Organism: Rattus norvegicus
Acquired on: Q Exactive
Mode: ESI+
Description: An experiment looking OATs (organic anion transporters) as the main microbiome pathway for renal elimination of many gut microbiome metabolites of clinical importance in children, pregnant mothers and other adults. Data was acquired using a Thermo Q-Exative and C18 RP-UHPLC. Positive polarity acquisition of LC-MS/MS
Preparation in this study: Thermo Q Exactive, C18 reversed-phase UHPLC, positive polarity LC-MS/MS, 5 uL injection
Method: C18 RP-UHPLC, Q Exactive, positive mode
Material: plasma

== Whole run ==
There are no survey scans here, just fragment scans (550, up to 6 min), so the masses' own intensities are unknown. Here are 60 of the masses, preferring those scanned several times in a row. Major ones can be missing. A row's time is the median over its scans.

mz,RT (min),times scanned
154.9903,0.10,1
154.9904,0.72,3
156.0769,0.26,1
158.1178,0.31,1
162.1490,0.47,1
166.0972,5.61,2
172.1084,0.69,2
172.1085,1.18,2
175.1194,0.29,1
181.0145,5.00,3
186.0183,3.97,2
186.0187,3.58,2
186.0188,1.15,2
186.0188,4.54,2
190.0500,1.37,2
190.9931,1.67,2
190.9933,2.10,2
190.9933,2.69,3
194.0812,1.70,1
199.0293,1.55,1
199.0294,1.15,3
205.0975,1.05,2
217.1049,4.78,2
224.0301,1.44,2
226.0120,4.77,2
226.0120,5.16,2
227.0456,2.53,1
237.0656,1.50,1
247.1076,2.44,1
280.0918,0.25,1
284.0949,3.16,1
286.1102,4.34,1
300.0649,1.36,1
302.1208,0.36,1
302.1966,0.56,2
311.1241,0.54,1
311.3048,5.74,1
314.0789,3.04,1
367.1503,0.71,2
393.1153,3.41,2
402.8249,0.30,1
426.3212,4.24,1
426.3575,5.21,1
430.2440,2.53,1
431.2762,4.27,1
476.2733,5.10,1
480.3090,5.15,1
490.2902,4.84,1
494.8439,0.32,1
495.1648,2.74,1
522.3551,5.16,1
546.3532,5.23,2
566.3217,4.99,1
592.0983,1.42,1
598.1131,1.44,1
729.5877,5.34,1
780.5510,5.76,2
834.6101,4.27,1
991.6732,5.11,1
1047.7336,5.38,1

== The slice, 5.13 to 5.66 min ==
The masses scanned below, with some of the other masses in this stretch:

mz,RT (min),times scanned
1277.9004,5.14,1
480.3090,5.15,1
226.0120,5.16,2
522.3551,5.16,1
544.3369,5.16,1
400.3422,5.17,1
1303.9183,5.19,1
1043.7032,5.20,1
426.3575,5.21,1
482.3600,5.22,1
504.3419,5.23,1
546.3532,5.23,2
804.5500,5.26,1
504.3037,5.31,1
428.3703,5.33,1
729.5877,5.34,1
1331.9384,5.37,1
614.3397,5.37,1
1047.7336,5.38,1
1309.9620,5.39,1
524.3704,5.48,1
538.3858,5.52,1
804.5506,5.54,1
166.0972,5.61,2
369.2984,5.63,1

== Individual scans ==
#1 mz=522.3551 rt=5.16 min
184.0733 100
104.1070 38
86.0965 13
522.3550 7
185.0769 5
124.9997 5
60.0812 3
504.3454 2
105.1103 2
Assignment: [M+H]+ of LPC 18:1, C26H52NO7P (rule-based lipid annotation).
Peak formulas, by exact mass: 86.0965 C5H12N+ | 104.1070 C5H14NO+ | 124.9997 C2H6O4P+ | 184.0733 C5H15NO4P+ | 522.3550 precursor

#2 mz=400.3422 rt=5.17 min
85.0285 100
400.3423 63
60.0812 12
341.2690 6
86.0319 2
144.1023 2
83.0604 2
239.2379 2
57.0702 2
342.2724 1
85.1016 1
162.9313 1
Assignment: The ion is C23H46NO4+. (p = 1.00). Likely class: Fatty Acyls.
Peak formulas, by exact mass: 60.0812 C3H10N+ | 85.0285 C4H5O2+ | 341.2690 C20H37O4+ (loss of C3H9N) | 400.3423 precursor

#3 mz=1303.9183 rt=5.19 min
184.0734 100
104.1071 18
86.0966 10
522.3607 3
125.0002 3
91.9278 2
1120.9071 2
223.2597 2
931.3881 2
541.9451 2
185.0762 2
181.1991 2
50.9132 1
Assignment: Small ions: 104.1071 C5H14NO+, 86.0966 C5H12N+. Commonly read as 104.1071 (choline), though other structures fit. No confident formula. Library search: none.

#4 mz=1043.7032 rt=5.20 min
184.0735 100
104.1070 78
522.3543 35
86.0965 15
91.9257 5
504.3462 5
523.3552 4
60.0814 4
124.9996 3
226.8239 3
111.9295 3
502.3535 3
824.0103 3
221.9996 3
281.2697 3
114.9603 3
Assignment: Elutes with scan 1, and the two masses fit one molecule, C26H52NO7P, as [M+H]+ there and [2M+H]+ here. The ion is then C52H105N2O14P2+.
Peak formulas, by exact mass: 86.0965 C5H12N+ | 104.1070 C5H14NO+ | 184.0735 C5H15NO4P+

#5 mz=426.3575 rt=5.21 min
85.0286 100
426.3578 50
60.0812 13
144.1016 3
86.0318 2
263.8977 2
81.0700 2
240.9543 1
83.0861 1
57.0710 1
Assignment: The ion is C25H48NO4+. (p = 1.00).
Peak formulas, by exact mass: 60.0812 C3H10N+ | 85.0286 C4H5O2+ | 426.3578 precursor

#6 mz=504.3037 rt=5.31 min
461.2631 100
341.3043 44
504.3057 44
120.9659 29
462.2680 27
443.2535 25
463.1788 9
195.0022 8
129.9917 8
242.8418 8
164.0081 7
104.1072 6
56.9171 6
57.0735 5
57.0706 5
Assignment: C23H48NO7P, [M+Na]+: LPE 18:0 or an isomer (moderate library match).
Peak formulas, by exact mass: 164.0081 C2H8NNaO4P+ | 195.0022 C3H9NaO6P+ | 341.3043 C21H41O3+ | 443.2535 C21H41NaO6P+ (loss of C2H7NO) | 461.2631 C21H43NaO7P+ (loss of C2H5N) | 504.3057 precursor

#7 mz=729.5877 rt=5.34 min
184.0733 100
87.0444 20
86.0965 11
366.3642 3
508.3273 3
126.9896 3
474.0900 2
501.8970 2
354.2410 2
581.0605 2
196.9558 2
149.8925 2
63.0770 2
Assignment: [M+H]+ of SM 36:2;O2, C41H81N2O6P (rule-based lipid annotation). Only the total of carbons and double bonds is known.
Peak formulas, by exact mass: 86.0965 C5H12N+ | 87.0444 C4H7O2+ | 184.0733 C5H15NO4P+

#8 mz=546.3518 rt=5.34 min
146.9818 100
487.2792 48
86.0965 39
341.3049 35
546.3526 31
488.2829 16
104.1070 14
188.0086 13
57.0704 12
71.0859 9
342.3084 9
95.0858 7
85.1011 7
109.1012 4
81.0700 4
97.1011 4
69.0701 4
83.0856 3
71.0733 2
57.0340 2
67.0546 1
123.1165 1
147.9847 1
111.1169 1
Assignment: The ion is C26H54NNaO7P+. (p = 1.00).
Peak formulas, by exact mass: 57.0704 C4H9+ | 71.0859 C5H11+ | 81.0700 C6H9+ | 85.1011 C6H13+ | 86.0965 C5H12N+ | 95.0858 C7H11+ | 104.1070 C5H14NO+ | 109.1012 C8H13+ | 146.9818 C2H5NaO4P+ | 188.0086 C4H8NNaO4P+ | 341.3049 C21H41O3+ | 487.2792 C23H45NaO7P+ (loss of C3H9N) | 546.3526 precursor

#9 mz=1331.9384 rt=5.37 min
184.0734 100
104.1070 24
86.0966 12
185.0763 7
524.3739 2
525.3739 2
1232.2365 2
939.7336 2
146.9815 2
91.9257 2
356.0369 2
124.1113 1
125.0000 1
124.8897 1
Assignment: Small ions: 104.1070 C5H14NO+, 86.0966 C5H12N+. Commonly read as 104.1070 (choline), though other structures fit. No confident formula. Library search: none.

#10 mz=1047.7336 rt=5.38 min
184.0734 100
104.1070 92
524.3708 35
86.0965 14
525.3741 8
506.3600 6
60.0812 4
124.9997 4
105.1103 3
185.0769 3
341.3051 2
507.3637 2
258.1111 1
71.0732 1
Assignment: The ion is C52H109N2O14P2+. (p = 0.99).
Peak formulas, by exact mass: 60.0812 C3H10N+ | 86.0965 C5H12N+ | 104.1070 C5H14NO+ | 124.9997 C2H6O4P+ | 184.0734 C5H15NO4P+ | 506.3600 C26H53NO6P+

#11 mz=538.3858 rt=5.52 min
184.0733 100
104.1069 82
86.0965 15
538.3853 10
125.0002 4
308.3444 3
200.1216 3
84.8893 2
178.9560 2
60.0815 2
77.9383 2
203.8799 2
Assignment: Level 3: LPC 19:0 | C27H56NO7P | [M+H]+. The spectrum gives chain length, not branching or attachment site.
Peak formulas, by exact mass: 86.0965 C5H12N+ | 104.1069 C5H14NO+ | 184.0733 C5H15NO4P+ | 538.3853 precursor

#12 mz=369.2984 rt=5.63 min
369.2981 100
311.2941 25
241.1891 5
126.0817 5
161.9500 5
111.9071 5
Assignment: Best ion formula, uncertain: C22H41O4+. (p = 0.51).
Ranked candidates for C22H40O4 [M+H]+: Octadecyl fumarate, CCCCCCCCCCCCCCCCCCOC(=O)C=CC(=O)O, p=35% | other, p=65%
Peak formulas, by exact mass: 311.2941 C20H39O2+ (loss of C2H2O2) | 369.2981 precursor

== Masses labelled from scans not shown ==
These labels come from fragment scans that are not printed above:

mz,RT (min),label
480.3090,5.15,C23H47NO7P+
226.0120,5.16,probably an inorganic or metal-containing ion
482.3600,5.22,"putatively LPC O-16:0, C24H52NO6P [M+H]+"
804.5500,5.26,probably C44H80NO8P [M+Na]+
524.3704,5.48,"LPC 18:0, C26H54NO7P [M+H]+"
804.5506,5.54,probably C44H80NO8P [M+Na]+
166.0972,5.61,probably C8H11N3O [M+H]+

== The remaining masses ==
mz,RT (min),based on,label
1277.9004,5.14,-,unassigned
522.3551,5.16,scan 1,"LPC 18:1, C26H52NO7P [M+H]+"
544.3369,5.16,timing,probably [M+Na]+ of the molecule that gives 522.3551 (LPC 18:1)
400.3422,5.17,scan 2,C23H46NO4+
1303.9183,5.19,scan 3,unassigned
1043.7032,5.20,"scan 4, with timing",probably [2M+H]+ of the molecule that gives 522.3551 (LPC 18:1)
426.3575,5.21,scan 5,C25H48NO4+
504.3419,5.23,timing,probably [M+Na]+ of the molecule that gives 482.3600 (putatively LPC O-16:0)
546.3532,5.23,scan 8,C26H54NNaO7P+
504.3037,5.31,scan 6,"tentatively LPE 18:0 or an isomer, C23H48NO7P [M+Na]+"
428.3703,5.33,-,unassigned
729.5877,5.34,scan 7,"SM 36:2;O2, C41H81N2O6P [M+H]+"
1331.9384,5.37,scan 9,unassigned
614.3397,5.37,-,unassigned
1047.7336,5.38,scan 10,C52H109N2O14P2+
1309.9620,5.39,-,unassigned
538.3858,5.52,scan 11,"LPC 19:0, C27H56NO7P [M+H]+"
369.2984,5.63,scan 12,tentatively C22H41O4+

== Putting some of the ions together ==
- At 5.16 min, 3 masses probably come from one molecule, LPC 18:1 (C26H52NO7P): 522.3551 [M+H]+, 544.3369 [M+Na]+ and 1043.7032 [2M+H]+.
- At 5.22 min, 2 masses probably come from one molecule, putatively LPC O-16:0 (C24H52NO6P): 482.3600 [M+H]+ and 504.3419 [M+Na]+.